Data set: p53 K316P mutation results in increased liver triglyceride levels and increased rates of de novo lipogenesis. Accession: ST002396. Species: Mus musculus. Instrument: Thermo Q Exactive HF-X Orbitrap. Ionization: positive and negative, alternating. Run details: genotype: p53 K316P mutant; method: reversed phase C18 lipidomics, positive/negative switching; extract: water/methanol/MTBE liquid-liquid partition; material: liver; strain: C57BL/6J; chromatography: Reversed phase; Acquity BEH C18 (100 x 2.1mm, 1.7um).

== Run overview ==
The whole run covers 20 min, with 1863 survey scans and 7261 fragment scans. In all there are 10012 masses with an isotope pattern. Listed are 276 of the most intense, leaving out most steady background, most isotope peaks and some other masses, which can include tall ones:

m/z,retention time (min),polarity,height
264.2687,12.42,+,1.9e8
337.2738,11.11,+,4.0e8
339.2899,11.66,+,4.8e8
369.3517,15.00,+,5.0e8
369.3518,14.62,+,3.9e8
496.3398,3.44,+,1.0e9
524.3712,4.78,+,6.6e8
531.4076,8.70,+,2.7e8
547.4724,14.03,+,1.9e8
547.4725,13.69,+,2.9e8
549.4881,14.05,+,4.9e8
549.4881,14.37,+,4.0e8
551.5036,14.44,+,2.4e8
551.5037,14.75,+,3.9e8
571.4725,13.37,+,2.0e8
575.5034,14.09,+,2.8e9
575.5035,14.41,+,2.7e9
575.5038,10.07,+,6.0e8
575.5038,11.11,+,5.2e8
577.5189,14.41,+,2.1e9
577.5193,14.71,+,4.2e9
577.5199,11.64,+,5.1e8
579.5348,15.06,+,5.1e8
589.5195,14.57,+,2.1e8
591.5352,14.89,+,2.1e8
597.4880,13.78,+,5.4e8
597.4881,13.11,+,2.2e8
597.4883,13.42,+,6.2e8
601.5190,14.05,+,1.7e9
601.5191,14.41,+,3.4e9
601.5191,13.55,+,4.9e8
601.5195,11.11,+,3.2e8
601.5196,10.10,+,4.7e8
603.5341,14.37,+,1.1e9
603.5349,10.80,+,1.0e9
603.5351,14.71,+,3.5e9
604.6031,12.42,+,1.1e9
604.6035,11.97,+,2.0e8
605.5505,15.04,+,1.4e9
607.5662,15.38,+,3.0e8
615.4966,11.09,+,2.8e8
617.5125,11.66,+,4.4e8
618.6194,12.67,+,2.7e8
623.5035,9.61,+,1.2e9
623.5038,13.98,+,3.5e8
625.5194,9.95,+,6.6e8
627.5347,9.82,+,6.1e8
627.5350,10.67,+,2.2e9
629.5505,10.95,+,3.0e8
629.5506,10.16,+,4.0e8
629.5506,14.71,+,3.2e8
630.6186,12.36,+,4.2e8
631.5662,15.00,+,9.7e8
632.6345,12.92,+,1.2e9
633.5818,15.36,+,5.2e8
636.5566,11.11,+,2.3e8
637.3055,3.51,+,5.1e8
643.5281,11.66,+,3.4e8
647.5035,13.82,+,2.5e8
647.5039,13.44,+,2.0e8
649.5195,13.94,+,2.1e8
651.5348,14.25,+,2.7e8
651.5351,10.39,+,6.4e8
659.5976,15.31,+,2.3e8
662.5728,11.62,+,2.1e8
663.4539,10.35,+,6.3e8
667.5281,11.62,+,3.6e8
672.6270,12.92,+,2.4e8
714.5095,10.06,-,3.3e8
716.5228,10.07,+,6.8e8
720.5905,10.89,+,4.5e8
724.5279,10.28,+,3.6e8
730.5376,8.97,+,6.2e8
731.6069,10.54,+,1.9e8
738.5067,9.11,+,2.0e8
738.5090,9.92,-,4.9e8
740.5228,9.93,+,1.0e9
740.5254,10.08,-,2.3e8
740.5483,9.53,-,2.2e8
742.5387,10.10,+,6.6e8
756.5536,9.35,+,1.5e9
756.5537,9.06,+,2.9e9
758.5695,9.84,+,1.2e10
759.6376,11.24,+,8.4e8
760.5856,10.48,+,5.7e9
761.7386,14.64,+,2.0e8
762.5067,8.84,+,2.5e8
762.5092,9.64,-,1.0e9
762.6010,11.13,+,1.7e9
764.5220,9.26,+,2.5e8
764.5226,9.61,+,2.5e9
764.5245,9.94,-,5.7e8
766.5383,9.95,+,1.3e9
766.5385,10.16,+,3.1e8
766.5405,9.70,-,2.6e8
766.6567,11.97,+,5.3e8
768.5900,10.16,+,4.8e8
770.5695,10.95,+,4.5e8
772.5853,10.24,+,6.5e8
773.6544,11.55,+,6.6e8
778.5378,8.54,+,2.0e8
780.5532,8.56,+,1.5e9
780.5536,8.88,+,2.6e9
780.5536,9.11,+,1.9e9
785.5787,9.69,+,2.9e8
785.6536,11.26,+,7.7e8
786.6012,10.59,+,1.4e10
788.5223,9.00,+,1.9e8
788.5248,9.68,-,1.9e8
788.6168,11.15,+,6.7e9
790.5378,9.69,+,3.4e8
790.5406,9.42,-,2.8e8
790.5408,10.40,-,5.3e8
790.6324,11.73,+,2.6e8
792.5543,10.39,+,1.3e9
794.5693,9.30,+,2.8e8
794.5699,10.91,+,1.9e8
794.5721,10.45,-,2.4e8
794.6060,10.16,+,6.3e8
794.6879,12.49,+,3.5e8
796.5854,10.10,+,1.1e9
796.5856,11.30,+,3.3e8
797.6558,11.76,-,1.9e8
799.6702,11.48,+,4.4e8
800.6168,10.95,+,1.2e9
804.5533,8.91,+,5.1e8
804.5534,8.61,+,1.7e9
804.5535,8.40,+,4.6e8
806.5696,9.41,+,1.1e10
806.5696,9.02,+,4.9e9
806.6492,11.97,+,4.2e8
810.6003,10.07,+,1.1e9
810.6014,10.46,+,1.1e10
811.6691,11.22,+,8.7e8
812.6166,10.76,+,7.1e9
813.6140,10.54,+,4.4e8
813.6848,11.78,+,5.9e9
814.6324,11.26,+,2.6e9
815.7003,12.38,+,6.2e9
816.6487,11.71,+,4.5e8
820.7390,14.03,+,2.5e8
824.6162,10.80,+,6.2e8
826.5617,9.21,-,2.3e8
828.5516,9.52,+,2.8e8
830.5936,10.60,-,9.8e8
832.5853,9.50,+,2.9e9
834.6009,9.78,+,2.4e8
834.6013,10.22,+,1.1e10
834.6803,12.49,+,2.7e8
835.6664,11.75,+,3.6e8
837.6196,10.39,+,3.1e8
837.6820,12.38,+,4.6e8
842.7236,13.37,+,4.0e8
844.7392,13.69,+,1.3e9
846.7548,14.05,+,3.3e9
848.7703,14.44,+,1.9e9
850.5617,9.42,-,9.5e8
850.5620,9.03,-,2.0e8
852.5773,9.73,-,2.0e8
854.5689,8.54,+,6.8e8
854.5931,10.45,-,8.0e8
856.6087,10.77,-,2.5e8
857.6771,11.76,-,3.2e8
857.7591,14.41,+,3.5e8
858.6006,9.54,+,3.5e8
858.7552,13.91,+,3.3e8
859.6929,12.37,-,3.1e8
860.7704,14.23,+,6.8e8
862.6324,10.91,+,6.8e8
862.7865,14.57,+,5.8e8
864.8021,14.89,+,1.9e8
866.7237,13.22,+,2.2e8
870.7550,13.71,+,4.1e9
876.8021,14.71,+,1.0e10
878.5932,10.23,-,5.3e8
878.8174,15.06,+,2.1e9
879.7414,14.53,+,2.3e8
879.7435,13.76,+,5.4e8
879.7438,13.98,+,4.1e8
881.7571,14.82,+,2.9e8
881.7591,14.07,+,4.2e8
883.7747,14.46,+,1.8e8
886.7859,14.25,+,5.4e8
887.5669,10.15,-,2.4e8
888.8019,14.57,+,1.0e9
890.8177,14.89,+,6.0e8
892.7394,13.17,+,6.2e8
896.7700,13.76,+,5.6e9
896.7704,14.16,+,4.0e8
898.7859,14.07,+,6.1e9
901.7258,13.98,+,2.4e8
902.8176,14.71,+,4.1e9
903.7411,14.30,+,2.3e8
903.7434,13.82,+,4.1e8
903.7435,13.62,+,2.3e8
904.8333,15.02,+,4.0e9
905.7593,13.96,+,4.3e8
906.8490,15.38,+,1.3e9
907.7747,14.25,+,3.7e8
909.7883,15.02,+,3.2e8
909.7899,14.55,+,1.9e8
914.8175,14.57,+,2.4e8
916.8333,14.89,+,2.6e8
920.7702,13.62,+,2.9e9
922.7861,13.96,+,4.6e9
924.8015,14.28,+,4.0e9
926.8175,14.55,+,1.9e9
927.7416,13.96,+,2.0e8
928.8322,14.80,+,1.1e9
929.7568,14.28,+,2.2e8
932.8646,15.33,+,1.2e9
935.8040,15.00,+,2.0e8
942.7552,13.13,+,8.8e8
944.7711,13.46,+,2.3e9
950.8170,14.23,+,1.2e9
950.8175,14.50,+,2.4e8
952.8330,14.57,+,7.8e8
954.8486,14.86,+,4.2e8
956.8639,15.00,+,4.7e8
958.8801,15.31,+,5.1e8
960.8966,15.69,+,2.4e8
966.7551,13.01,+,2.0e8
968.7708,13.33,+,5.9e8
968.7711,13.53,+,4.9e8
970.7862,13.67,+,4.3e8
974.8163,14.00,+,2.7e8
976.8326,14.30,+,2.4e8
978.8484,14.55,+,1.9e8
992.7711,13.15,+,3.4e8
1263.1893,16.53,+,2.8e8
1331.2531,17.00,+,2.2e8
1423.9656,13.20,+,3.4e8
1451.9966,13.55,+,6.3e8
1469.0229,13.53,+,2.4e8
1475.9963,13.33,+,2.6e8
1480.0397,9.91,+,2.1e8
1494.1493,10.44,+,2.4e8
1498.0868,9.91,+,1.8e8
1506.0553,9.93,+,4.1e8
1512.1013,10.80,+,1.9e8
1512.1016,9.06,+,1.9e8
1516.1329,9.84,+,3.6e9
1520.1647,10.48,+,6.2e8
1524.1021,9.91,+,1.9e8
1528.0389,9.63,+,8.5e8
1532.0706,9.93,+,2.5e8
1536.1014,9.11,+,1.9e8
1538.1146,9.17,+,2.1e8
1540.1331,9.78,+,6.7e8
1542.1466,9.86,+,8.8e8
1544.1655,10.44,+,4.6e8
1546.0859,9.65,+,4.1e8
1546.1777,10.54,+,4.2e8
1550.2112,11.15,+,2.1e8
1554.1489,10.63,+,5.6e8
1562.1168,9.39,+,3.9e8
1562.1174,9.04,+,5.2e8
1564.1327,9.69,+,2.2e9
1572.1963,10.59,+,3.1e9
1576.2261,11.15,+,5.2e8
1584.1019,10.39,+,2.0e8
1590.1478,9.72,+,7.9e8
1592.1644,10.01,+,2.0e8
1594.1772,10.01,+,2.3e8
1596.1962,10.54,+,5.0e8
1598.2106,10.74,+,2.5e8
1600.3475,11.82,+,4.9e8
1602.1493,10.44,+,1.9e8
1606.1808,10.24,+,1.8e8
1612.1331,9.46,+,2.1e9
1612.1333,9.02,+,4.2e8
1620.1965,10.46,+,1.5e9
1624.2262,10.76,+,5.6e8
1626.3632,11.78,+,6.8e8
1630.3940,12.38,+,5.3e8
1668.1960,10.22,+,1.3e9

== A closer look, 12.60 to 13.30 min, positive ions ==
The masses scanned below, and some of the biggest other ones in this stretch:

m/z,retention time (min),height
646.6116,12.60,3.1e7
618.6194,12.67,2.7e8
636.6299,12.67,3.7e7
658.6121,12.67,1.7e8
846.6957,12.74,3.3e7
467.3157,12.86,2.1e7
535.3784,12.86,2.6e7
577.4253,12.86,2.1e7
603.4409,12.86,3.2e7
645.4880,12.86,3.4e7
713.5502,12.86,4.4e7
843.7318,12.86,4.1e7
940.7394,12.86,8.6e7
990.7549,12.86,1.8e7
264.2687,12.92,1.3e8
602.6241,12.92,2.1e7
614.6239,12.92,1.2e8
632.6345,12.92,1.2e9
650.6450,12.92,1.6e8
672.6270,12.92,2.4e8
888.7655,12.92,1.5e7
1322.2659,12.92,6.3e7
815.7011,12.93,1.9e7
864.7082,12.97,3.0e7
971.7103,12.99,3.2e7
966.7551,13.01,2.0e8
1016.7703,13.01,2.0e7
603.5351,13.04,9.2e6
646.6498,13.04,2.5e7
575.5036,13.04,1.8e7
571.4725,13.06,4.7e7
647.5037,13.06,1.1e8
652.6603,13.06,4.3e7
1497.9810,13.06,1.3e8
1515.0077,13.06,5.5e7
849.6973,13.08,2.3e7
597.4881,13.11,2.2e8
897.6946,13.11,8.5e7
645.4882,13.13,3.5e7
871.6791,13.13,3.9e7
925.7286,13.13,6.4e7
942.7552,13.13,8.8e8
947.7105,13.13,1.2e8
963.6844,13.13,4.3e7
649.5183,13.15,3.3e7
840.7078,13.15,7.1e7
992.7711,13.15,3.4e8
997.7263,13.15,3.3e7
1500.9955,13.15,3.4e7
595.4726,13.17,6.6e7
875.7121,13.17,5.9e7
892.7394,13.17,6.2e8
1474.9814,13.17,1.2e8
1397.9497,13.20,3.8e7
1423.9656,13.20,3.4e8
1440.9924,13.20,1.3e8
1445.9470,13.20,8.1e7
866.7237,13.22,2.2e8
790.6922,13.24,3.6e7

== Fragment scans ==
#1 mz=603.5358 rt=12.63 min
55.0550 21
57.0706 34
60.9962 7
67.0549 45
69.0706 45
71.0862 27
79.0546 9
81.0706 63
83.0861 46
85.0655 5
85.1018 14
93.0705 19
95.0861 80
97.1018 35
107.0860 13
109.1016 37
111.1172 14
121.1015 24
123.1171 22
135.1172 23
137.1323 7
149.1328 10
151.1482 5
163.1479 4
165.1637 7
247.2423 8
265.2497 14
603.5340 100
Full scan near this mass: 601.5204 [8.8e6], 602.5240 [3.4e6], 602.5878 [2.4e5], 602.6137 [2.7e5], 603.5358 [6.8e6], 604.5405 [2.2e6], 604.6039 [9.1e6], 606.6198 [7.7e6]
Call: Ion C39H71O4+, likely [M+H-H2O]+ of C39H72O5; structure open. (p = 0.95).
Peak formulas, by exact mass: m/z 603.5340 precursor; m/z 247.2423 C18H31+; m/z 165.1637 C12H21+; m/z 163.1479 C12H19+; m/z 151.1482 C11H19+; m/z 149.1328 C11H17+; m/z 137.1323 C10H17+; m/z 135.1172 C10H15+; m/z 123.1171 C9H15+; m/z 121.1015 C9H13+; m/z 111.1172 C8H15+; m/z 109.1016 C8H13+; m/z 107.0860 C8H11+; m/z 97.1018 C7H13+; m/z 95.0861 C7H11+; m/z 93.0705 C7H9+; m/z 85.1018 C6H13+; m/z 85.0655 C5H9O+; m/z 83.0861 C6H11+; m/z 81.0706 C6H9+; m/z 79.0546 C6H7+; m/z 71.0862 C5H11+; m/z 69.0706 C5H9+; m/z 67.0549 C5H7+; m/z 57.0706 C4H9+; m/z 55.0550 C4H7+

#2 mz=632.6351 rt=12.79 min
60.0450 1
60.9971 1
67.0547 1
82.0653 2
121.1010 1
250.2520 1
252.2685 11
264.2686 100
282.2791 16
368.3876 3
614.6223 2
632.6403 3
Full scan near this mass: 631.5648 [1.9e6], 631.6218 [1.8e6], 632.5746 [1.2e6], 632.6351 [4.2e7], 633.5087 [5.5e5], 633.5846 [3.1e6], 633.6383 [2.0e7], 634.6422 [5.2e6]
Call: Fragments are those of a ceramide. Mass fits Cer 18:1;O2/24:0, C42H83NO3, as [M+H-H2O]+.
Peak formulas, by exact mass: m/z 632.6403 precursor; m/z 282.2791 C18H36NO+; m/z 264.2686 C18H34N+; m/z 252.2685 C17H34N+

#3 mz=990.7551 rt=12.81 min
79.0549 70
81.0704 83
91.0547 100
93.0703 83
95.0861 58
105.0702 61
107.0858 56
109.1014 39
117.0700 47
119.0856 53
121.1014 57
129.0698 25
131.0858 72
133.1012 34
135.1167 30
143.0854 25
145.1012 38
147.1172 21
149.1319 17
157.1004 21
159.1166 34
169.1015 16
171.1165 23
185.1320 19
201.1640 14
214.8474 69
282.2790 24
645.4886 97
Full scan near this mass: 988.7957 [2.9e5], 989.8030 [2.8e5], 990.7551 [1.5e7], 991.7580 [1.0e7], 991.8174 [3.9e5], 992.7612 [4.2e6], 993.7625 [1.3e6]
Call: Composition C65H100NO6+; not identified further. (p = 0.99). Likely class: Glycerolipids.
Peak formulas, by exact mass: m/z 645.4886 C43H65O4+; m/z 282.2790 C18H36NO+; m/z 201.1640 C15H21+; m/z 171.1165 C13H15+; m/z 169.1015 C13H13+; m/z 159.1166 C12H15+; m/z 147.1172 C11H15+; m/z 145.1012 C11H13+; m/z 143.0854 C11H11+; m/z 135.1167 C10H15+; m/z 133.1012 C10H13+; m/z 131.0858 C10H11+; m/z 129.0698 C10H9+; m/z 121.1014 C9H13+; m/z 119.0856 C9H11+; m/z 117.0700 C9H9+; m/z 109.1014 C8H13+; m/z 107.0858 C8H11+; m/z 105.0702 C8H9+; m/z 95.0861 C7H11+; m/z 93.0703 C7H9+; m/z 91.0547 C7H7+; m/z 81.0704 C6H9+; m/z 79.0549 C6H7+

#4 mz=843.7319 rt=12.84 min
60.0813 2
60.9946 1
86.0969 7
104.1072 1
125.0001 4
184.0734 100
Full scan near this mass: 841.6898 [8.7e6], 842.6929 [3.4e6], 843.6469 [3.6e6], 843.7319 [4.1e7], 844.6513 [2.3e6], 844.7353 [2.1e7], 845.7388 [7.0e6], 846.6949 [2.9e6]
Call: Lipid: SM 44:1;O2 (C49H99N2O6P, [M+H]+).
Peak formulas, by exact mass: m/z 184.0734 C5H15NO4P+; m/z 86.0969 C5H12N+

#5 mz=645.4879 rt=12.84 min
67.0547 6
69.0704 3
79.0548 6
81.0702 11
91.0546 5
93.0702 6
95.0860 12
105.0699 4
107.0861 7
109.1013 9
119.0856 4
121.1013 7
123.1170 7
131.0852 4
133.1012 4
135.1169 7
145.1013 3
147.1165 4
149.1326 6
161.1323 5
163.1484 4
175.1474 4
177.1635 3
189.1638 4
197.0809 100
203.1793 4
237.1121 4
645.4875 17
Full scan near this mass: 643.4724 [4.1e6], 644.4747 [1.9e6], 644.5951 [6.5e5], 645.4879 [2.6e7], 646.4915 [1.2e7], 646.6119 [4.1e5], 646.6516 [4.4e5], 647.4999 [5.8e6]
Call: Appears at about the same time as scan 3, whose fragments include this mass, so it may be a piece formed before the scan. Going by this scan only: Ranked ion formulas (unconfirmed): C43H65O4+ 0.75. Top candidate: [M+H]+ of C43H64O4. Assuming C43H65O4+: fragments: 237.1121 C13H17O4+, 203.1793 C15H23+, 197.0809 C10H13O4+, 189.1638 C14H21+, 161.1323 C12H17+, 149.1326 C11H17+, 135.1169 C10H15+, 133.1012 C10H13+, 123.1170 C9H15+, 121.1013 C9H13+, 119.0856 C9H11+, 109.1013 C8H13+, 107.0861 C8H11+, 105.0699 C8H9+, 95.0860 C7H11+, 93.0702 C7H9+, 91.0546 C7H7+, 81.0702 C6H9+, 79.0548 C6H7+, 67.0547 C5H7+. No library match.

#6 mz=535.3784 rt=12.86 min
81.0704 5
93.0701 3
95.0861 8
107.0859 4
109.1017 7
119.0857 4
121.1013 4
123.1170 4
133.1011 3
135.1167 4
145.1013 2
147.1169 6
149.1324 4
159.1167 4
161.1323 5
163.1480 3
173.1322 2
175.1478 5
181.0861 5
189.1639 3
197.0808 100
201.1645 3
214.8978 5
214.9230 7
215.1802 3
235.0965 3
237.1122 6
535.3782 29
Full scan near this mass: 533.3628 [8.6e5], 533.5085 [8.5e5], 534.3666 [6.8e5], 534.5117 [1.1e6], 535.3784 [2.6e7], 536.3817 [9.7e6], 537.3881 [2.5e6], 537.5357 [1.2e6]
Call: Best ion formula, uncertain: C35H51O4+. (p = 0.69).
Peak formulas, by exact mass: m/z 535.3782 precursor; m/z 237.1122 C13H17O4+; m/z 197.0808 C10H13O4+; m/z 181.0861 C10H13O3+; m/z 175.1478 C13H19+; m/z 161.1323 C12H17+; m/z 149.1324 C11H17+; m/z 147.1169 C11H15+; m/z 135.1167 C10H15+; m/z 123.1170 C9H15+; m/z 121.1013 C9H13+; m/z 119.0857 C9H11+; m/z 109.1017 C8H13+; m/z 95.0861 C7H11+; m/z 81.0704 C6H9+

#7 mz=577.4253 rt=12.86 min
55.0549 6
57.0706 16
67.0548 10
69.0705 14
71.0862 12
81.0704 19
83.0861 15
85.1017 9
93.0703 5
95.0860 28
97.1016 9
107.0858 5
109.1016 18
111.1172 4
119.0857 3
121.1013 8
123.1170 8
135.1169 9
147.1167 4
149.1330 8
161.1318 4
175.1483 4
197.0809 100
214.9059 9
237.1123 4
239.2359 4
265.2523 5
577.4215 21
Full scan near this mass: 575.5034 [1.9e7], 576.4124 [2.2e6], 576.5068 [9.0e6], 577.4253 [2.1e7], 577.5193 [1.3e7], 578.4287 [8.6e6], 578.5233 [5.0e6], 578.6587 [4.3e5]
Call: Composition C38H57O4+; not identified further. (p = 0.96).
Peak formulas, by exact mass: m/z 577.4215 precursor; m/z 197.0809 C10H13O4+; m/z 175.1483 C13H19+; m/z 149.1330 C11H17+; m/z 147.1167 C11H15+; m/z 135.1169 C10H15+; m/z 123.1170 C9H15+; m/z 121.1013 C9H13+; m/z 109.1016 C8H13+; m/z 107.0858 C8H11+; m/z 97.1016 C7H13+; m/z 95.0860 C7H11+; m/z 93.0703 C7H9+; m/z 85.1017 C6H13+; m/z 83.0861 C6H11+; m/z 81.0704 C6H9+; m/z 71.0862 C5H11+; m/z 69.0705 C5H9+; m/z 67.0548 C5H7+; m/z 57.0706 C4H9+; m/z 55.0549 C4H7+

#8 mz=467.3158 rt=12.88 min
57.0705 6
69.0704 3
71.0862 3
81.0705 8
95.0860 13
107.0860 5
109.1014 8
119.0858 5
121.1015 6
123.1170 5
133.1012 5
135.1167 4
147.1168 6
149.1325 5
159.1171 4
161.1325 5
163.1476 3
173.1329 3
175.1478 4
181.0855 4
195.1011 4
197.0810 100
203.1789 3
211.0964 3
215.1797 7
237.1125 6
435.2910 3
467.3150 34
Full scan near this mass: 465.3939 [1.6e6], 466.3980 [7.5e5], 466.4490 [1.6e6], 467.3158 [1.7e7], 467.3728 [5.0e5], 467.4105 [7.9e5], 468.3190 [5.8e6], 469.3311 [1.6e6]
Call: Composition C30H43O4+; not identified further. (p = 0.90).
Peak formulas, by exact mass: m/z 467.3150 precursor; m/z 237.1125 C13H17O4+; m/z 215.1797 C16H23+; m/z 197.0810 C10H13O4+; m/z 161.1325 C12H17+; m/z 159.1171 C12H15+; m/z 149.1325 C11H17+; m/z 147.1168 C11H15+; m/z 133.1012 C10H13+; m/z 123.1170 C9H15+; m/z 121.1015 C9H13+; m/z 119.0858 C9H11+; m/z 109.1014 C8H13+; m/z 107.0860 C8H11+; m/z 95.0860 C7H11+; m/z 81.0705 C6H9+; m/z 57.0705 C4H9+

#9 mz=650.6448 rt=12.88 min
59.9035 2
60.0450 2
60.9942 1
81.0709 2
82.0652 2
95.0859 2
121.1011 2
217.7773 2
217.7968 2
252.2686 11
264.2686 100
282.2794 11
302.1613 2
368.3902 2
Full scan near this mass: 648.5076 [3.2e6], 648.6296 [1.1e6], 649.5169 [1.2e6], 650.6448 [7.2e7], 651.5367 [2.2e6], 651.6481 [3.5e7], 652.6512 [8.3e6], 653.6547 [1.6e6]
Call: Level 3: Cer 18:1;O2/24:0 | C42H83NO3 | [M+H]+.
Peak formulas, by exact mass: m/z 282.2794 C18H36NO+; m/z 264.2686 C18H34N+; m/z 252.2686 C17H34N+

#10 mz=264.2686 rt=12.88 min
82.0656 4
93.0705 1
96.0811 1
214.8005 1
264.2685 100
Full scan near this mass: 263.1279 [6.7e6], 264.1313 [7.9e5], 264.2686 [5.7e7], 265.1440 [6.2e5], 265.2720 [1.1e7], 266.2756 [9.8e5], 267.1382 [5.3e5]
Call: Elutes with scan 2, whose fragments include this mass, so it may be a piece formed before the scan. Going by this scan only: Composition C18H34N+; not identified further. Possibly formed in the source. (p = 0.99).
Peak formulas, by exact mass: m/z 264.2685 precursor; m/z 96.0811 C6H10N+; m/z 93.0705 C7H9+; m/z 82.0656 C5H8N+

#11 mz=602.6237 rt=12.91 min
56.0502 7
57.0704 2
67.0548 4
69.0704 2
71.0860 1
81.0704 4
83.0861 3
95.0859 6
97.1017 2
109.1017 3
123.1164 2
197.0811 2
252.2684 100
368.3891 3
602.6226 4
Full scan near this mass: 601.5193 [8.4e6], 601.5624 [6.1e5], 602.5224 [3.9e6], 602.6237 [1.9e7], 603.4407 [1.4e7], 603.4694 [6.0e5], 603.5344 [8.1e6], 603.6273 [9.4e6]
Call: Ranked ion formulas (unconfirmed): C41H80NO+ 0.89. Assuming C41H80NO+: fragment formulas: 252.2684 C17H34N+, 95.0859 C7H11+, 81.0704 C6H9+, 56.0502 C3H6N+. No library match.

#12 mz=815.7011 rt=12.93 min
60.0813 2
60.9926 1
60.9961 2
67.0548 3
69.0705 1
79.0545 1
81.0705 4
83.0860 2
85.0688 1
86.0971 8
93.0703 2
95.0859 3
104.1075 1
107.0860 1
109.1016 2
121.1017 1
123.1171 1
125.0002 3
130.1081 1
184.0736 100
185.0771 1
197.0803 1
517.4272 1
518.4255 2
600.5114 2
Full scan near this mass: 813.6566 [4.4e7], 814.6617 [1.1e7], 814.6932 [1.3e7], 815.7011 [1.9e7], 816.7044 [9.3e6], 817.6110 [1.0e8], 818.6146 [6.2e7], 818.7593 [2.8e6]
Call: sphingomyelin; SM 42:1;O2; C47H95N2O6P; [M+H]+. Only the total of carbons and double bonds is known.
Peak formulas, by exact mass: m/z 184.0736 C5H15NO4P+; m/z 86.0971 C5H12N+; m/z 81.0705 C6H9+

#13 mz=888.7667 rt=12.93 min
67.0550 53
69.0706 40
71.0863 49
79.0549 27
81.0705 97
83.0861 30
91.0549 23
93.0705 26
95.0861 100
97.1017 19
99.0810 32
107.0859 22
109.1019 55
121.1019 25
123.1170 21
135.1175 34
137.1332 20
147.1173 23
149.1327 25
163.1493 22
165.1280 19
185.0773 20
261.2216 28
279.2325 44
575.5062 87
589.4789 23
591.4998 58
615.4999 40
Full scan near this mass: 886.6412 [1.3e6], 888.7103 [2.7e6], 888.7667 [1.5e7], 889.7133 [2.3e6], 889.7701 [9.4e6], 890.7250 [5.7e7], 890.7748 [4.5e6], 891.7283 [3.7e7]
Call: Best ion formula, uncertain: C55H102NO7+.
Peak formulas, by exact mass: m/z 615.4999 C39H67O5+; m/z 591.4998 C37H67O5+; m/z 575.5062 C37H67O4+; m/z 279.2325 C18H31O2+; m/z 261.2216 C18H29O+; m/z 165.1280 C11H17O+; m/z 163.1493 C12H19+; m/z 149.1327 C11H17+; m/z 147.1173 C11H15+; m/z 137.1332 C10H17+; m/z 135.1175 C10H15+; m/z 123.1170 C9H15+; m/z 121.1019 C9H13+; m/z 109.1019 C8H13+; m/z 107.0859 C8H11+; m/z 99.0810 C6H11O+; m/z 97.1017 C7H13+; m/z 95.0861 C7H11+; m/z 93.0705 C7H9+; m/z 91.0549 C7H7+; m/z 83.0861 C6H11+; m/z 81.0705 C6H9+; m/z 79.0549 C6H7+; m/z 71.0863 C5H11+; m/z 69.0706 C5H9+; m/z 67.0550 C5H7+

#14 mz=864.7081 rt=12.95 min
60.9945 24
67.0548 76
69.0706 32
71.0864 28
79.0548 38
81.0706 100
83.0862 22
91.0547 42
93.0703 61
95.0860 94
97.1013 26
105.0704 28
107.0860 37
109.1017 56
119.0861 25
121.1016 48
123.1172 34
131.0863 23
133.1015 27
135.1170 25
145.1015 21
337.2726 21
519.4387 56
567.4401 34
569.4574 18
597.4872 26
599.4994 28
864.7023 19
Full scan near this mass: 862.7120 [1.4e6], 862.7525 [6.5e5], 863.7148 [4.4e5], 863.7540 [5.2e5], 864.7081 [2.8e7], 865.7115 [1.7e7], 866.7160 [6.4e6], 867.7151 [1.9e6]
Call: Level 3: TG 52:8 | C55H90O6 | [M+NH4]+.
Peak formulas, by exact mass: m/z 864.7023 precursor; m/z 597.4872 C39H65O4+; m/z 569.4574 C37H61O4+; m/z 145.1015 C11H13+; m/z 135.1170 C10H15+; m/z 133.1015 C10H13+; m/z 131.0863 C10H11+; m/z 123.1172 C9H15+; m/z 121.1016 C9H13+; m/z 119.0861 C9H11+; m/z 109.1017 C8H13+; m/z 107.0860 C8H11+; m/z 105.0704 C8H9+; m/z 97.1013 C7H13+; m/z 95.0860 C7H11+; m/z 93.0703 C7H9+; m/z 91.0547 C7H7+; m/z 83.0862 C6H11+; m/z 81.0706 C6H9+; m/z 79.0548 C6H7+; m/z 71.0864 C5H11+; m/z 69.0706 C5H9+; m/z 67.0548 C5H7+

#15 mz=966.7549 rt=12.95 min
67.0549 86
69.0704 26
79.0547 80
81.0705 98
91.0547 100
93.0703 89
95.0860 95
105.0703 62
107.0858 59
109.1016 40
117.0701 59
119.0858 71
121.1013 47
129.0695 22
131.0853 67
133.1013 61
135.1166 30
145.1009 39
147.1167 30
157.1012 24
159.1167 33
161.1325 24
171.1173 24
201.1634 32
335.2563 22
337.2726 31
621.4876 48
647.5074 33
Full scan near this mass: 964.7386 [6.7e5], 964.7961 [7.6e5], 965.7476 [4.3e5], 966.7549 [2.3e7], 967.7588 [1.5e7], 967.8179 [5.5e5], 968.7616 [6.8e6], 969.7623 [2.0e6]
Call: Ion C63H100NO6+, likely [M+NH4]+ of C63H96O6; structure open. (p = 0.99).
Peak formulas, by exact mass: m/z 647.5074 C43H67O4+; m/z 621.4876 C41H65O4+; m/z 171.1173 C13H15+; m/z 161.1325 C12H17+; m/z 159.1167 C12H15+; m/z 157.1012 C12H13+; m/z 147.1167 C11H15+; m/z 145.1009 C11H13+; m/z 135.1166 C10H15+; m/z 133.1013 C10H13+; m/z 131.0853 C10H11+; m/z 129.0695 C10H9+; m/z 121.1013 C9H13+; m/z 119.0858 C9H11+; m/z 117.0701 C9H9+; m/z 109.1016 C8H13+; m/z 107.0858 C8H11+; m/z 105.0703 C8H9+; m/z 95.0860 C7H11+; m/z 93.0703 C7H9+; m/z 91.0547 C7H7+; m/z 81.0705 C6H9+; m/z 79.0547 C6H7+; m/z 69.0704 C5H9+; m/z 67.0549 C5H7+

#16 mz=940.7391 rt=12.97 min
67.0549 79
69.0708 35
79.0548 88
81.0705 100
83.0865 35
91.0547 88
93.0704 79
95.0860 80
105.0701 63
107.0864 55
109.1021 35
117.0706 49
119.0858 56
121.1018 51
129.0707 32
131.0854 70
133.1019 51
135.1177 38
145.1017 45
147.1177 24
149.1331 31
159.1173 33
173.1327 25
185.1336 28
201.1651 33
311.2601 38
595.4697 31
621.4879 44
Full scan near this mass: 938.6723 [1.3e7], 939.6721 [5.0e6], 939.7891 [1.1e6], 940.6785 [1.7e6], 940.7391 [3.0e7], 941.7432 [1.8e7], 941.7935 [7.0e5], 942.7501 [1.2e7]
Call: Best ion formula, uncertain: C61H98NO6+.
Peak formulas, by exact mass: m/z 621.4879 C41H65O4+; m/z 311.2601 C19H35O3+; m/z 201.1651 C15H21+; m/z 185.1336 C14H17+; m/z 173.1327 C13H17+; m/z 159.1173 C12H15+; m/z 149.1331 C11H17+; m/z 147.1177 C11H15+; m/z 145.1017 C11H13+; m/z 135.1177 C10H15+; m/z 133.1019 C10H13+; m/z 131.0854 C10H11+; m/z 129.0707 C10H9+; m/z 121.1018 C9H13+; m/z 119.0858 C9H11+; m/z 117.0706 C9H9+; m/z 109.1021 C8H13+; m/z 107.0864 C8H11+; m/z 105.0701 C8H9+; m/z 95.0860 C7H11+; m/z 93.0704 C7H9+; m/z 91.0547 C7H7+; m/z 83.0865 C6H11+; m/z 81.0705 C6H9+; m/z 79.0548 C6H7+; m/z 69.0708 C5H9+; m/z 67.0549 C5H7+

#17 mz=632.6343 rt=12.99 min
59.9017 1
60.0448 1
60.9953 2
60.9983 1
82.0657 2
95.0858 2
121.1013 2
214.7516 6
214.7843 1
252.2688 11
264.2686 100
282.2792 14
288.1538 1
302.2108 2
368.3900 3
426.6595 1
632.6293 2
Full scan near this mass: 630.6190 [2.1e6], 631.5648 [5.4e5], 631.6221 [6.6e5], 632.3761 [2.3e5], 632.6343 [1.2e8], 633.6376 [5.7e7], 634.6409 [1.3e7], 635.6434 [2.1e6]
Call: Lipid: Cer 18:1;O2/24:0 (C42H83NO3, [M+H-H2O]+). Double-bond positions are not determined.
Peak formulas, by exact mass: m/z 632.6293 precursor; m/z 282.2792 C18H36NO+; m/z 264.2686 C18H34N+; m/z 252.2688 C17H34N+

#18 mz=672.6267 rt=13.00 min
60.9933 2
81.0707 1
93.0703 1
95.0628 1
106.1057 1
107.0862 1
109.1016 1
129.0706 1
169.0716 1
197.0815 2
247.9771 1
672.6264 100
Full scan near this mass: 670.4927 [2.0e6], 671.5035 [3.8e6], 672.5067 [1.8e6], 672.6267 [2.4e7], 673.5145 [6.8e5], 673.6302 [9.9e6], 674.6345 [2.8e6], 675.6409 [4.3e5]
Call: Comes out with scan 9, and together they fit one molecule, C42H83NO3, as [M+H]+ there and [M+Na]+ here. That would make the ion C42H83NNaO3+.
Peak formulas, by exact mass: m/z 672.6264 precursor; m/z 129.0706 C10H9+; m/z 109.1016 C8H13+; m/z 107.0862 C8H11+; m/z 93.0703 C7H9+; m/z 81.0707 C6H9+

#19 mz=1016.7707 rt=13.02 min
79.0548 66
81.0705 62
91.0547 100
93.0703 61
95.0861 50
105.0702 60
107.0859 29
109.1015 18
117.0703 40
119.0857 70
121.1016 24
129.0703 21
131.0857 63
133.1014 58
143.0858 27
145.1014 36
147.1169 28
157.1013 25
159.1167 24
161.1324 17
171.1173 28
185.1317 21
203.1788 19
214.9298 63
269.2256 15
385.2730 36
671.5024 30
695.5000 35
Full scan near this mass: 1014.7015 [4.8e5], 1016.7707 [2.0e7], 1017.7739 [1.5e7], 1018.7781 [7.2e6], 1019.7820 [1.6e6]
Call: Ion C67H102NO6+, likely [M+NH4]+ of C67H98O6; structure open. (p = 0.97).
Peak formulas, by exact mass: m/z 171.1173 C13H15+; m/z 161.1324 C12H17+; m/z 159.1167 C12H15+; m/z 157.1013 C12H13+; m/z 147.1169 C11H15+; m/z 145.1014 C11H13+; m/z 143.0858 C11H11+; m/z 133.1014 C10H13+; m/z 131.0857 C10H11+; m/z 129.0703 C10H9+; m/z 121.1016 C9H13+; m/z 119.0857 C9H11+; m/z 117.0703 C9H9+; m/z 109.1015 C8H13+; m/z 107.0859 C8H11+; m/z 105.0702 C8H9+; m/z 95.0861 C7H11+; m/z 93.0703 C7H9+; m/z 91.0547 C7H7+; m/z 81.0705 C6H9+; m/z 79.0548 C6H7+

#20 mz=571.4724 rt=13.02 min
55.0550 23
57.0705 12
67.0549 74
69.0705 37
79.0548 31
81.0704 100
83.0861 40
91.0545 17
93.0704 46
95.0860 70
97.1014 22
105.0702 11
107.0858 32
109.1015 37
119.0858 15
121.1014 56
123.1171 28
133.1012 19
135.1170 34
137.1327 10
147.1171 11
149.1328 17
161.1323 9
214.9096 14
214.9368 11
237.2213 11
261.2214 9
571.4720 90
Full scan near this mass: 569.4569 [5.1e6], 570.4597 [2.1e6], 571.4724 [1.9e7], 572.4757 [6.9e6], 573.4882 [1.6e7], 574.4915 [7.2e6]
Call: Composition C37H63O4+; not identified further. (p = 0.93).
Peak formulas, by exact mass: m/z 571.4720 precursor; m/z 261.2214 C18H29O+; m/z 237.2213 C16H29O+; m/z 161.1323 C12H17+; m/z 149.1328 C11H17+; m/z 147.1171 C11H15+; m/z 137.1327 C10H17+; m/z 135.1170 C10H15+; m/z 133.1012 C10H13+; m/z 123.1171 C9H15+; m/z 121.1014 C9H13+; m/z 119.0858 C9H11+; m/z 109.1015 C8H13+; m/z 107.0858 C8H11+; m/z 105.0702 C8H9+; m/z 97.1014 C7H13+; m/z 95.0860 C7H11+; m/z 93.0704 C7H9+; m/z 91.0545 C7H7+; m/z 83.0861 C6H11+; m/z 81.0704 C6H9+; m/z 79.0548 C6H7+; m/z 69.0705 C5H9+; m/z 67.0549 C5H7+; m/z 57.0705 C4H9+; m/z 55.0550 C4H7+

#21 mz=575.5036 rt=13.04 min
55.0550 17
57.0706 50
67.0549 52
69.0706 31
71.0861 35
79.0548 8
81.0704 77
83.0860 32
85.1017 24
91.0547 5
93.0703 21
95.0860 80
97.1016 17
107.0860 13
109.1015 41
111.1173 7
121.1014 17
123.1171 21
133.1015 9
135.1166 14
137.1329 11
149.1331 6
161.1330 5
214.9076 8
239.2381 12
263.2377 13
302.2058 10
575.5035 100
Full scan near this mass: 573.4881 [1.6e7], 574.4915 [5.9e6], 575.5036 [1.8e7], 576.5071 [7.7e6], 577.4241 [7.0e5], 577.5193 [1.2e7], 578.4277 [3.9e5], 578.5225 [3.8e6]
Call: Composition C37H67O4+; not identified further. (p = 1.00).
Peak formulas, by exact mass: m/z 575.5035 precursor; m/z 263.2377 C18H31O+; m/z 239.2381 C16H31O+; m/z 161.1330 C12H17+; m/z 149.1331 C11H17+; m/z 137.1329 C10H17+; m/z 135.1166 C10H15+; m/z 133.1015 C10H13+; m/z 123.1171 C9H15+; m/z 121.1014 C9H13+; m/z 111.1173 C8H15+; m/z 109.1015 C8H13+; m/z 107.0860 C8H11+; m/z 97.1016 C7H13+; m/z 95.0860 C7H11+; m/z 93.0703 C7H9+; m/z 91.0547 C7H7+; m/z 85.1017 C6H13+; m/z 83.0860 C6H11+; m/z 81.0704 C6H9+; m/z 79.0548 C6H7+; m/z 71.0861 C5H11+; m/z 69.0706 C5H9+; m/z 67.0549 C5H7+; m/z 57.0706 C4H9+; m/z 55.0550 C4H7+

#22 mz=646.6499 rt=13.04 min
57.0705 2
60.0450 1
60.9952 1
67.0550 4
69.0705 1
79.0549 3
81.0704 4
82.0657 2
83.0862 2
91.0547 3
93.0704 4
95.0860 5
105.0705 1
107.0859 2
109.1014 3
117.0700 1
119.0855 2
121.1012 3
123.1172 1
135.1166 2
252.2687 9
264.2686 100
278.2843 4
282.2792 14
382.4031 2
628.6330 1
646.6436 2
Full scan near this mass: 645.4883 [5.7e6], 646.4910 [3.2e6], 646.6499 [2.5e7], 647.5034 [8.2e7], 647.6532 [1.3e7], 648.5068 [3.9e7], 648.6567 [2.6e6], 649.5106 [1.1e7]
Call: Cer 18:1;O2/25:0, C43H85NO3, [M+H-H2O]+; ceramide by its class-specific fragments. Double-bond positions are not determined.
Peak formulas, by exact mass: m/z 282.2792 C18H36NO+; m/z 264.2686 C18H34N+; m/z 252.2687 C17H34N+; m/z 95.0860 C7H11+; m/z 81.0704 C6H9+

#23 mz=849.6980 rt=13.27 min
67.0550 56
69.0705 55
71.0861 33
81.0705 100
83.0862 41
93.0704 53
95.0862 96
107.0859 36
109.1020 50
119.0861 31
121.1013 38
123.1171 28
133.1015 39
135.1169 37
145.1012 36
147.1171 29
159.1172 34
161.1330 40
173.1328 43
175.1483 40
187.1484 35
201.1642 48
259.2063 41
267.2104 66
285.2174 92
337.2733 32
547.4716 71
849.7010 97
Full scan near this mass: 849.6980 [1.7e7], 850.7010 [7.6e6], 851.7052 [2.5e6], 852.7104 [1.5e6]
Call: Best ion formula, uncertain: C55H93O6+.
Peak formulas, by exact mass: m/z 849.7010 precursor; m/z 547.4716 C35H63O4+; m/z 267.2104 C20H27+; m/z 259.2063 C18H27O+; m/z 201.1642 C15H21+; m/z 187.1484 C14H19+; m/z 175.1483 C13H19+; m/z 173.1328 C13H17+; m/z 161.1330 C12H17+; m/z 159.1172 C12H15+; m/z 147.1171 C11H15+; m/z 145.1012 C11H13+; m/z 135.1169 C10H15+; m/z 133.1015 C10H13+; m/z 123.1171 C9H15+; m/z 121.1013 C9H13+; m/z 119.0861 C9H11+; m/z 109.1020 C8H13+; m/z 107.0859 C8H11+; m/z 95.0862 C7H11+; m/z 93.0704 C7H9+; m/z 83.0862 C6H11+; m/z 81.0705 C6H9+; m/z 71.0861 C5H11+; m/z 69.0705 C5H9+; m/z 67.0550 C5H7+

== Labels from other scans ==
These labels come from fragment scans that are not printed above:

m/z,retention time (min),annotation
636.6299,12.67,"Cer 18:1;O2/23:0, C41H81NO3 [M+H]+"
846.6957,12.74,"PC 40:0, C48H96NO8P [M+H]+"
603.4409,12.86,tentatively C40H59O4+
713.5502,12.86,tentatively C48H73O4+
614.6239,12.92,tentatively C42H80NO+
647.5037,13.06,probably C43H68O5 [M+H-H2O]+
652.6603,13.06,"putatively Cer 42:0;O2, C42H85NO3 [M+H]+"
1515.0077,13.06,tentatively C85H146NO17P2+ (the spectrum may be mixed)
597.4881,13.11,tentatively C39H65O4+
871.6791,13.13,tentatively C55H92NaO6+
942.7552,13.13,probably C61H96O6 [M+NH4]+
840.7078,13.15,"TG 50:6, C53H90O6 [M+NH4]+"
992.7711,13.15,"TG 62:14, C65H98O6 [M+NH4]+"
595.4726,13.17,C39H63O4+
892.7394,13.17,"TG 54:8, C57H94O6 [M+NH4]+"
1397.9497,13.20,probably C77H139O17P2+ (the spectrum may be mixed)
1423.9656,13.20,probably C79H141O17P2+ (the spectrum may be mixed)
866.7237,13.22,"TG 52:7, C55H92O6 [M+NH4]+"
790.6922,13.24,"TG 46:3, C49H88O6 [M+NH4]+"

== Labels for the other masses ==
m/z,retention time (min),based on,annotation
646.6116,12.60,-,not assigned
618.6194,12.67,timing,probably [M+H-H2O]+ of the molecule that gives 636.6299 (Cer 18:1;O2/23:0)
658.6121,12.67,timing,probably [M+Na]+ of the molecule that gives 636.6299 (Cer 18:1;O2/23:0)
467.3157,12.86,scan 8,C30H43O4+
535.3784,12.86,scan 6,tentatively C35H51O4+
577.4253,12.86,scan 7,C38H57O4+
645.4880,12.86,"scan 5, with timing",probably an in-source fragment of the molecule that gives 990.7549 (C65H100NO6+)
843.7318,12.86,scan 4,"SM 44:1;O2, C49H99N2O6P [M+H]+"
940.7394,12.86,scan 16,tentatively C61H98NO6+
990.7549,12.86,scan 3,C65H100NO6+
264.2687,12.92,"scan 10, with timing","C18H34N+, probably an in-source fragment of the molecule that gives 650.6450 (Cer 18:1;O2/24:0)"
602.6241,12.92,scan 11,not assigned
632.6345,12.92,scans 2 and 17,"Cer 18:1;O2/24:0, C42H83NO3 [M+H-H2O]+"
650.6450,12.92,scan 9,"Cer 18:1;O2/24:0, C42H83NO3 [M+H]+"
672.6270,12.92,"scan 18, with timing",probably [M+Na]+ of the molecule that gives 650.6450 (Cer 18:1;O2/24:0)
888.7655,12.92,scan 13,tentatively C55H102NO7+
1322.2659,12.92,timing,probably [2M+Na]+ of the molecule that gives 650.6450 (Cer 18:1;O2/24:0)
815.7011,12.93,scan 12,"SM 42:1;O2, C47H95N2O6P [M+H]+"
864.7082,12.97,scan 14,"TG 52:8, C55H90O6 [M+NH4]+"
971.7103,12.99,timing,probably [M+Na]+ of the molecule that gives 966.7551 (C63H96O6)
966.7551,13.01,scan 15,probably C63H96O6 [M+NH4]+
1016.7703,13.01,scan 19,probably C67H98O6 [M+NH4]+
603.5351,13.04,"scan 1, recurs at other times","probably C39H72O5 [M+H-H2O]+ (perhaps background, or a peak's tail)"
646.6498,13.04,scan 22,"Cer 18:1;O2/25:0, C43H85NO3 [M+H-H2O]+"
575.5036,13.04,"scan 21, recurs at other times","C37H67O4+ (perhaps background, or a peak's tail)"
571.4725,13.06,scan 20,C37H63O4+
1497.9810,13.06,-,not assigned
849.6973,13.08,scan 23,tentatively C55H93O6+
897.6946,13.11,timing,probably [M+Na]+ of the molecule that gives 892.7394 (TG 54:8)
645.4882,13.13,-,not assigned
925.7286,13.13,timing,probably [M+H]+ of the molecule that gives 942.7552 (C61H96O6)
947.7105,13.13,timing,probably [M+Na]+ of the molecule that gives 942.7552 (C61H96O6)
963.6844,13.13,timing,probably [M+K]+ of the molecule that gives 942.7552 (C61H96O6)
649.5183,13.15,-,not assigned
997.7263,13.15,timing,probably [M+Na]+ of the molecule that gives 992.7711 (TG 62:14)
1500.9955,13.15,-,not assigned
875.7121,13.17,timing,probably [M+H]+ of the molecule that gives 892.7394 (TG 54:8)
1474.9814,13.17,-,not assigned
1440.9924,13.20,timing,probably [M+NH4]+ of the molecule that gives 1423.9656 (C79H140O17P2)
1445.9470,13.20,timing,probably [M+Na]+ of the molecule that gives 1423.9656 (C79H140O17P2)

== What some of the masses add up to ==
- At 12.67 min, 3 masses probably come from one molecule, Cer 18:1;O2/23:0 (C41H81NO3): 636.6299 [M+H]+, 658.6121 [M+Na]+ and 618.6194 [M+H-H2O]+.
- At 12.92 min, 4 masses probably come from one molecule, Cer 18:1;O2/24:0 (C42H83NO3): 650.6450 [M+H]+, 672.6270 [M+Na]+, 1322.2659 [2M+Na]+ and 264.2687 fragment.
- At 13.01 min, 2 masses probably come from one molecule, C63H96O6: 966.7551 [M+NH4]+ and 971.7103 [M+Na]+.
- At 13.13 min, 4 masses probably come from one molecule, C61H96O6: 942.7552 [M+NH4]+, 925.7286 [M+H]+, 947.7105 [M+Na]+ and 963.6844 [M+K]+.
- At 13.15 min, 2 masses probably come from one molecule, TG 62:14 (C65H98O6): 992.7711 [M+NH4]+ and 997.7263 [M+Na]+.
- At 13.17 min, 3 masses probably come from one molecule, TG 54:8 (C57H94O6): 892.7394 [M+NH4]+, 875.7121 [M+H]+ and 897.6946 [M+Na]+.
- At 13.20 min, 3 masses probably come from one molecule, C79H140O17P2: 1423.9656 [M+H]+, 1445.9470 [M+Na]+ and 1440.9924 [M+NH4]+.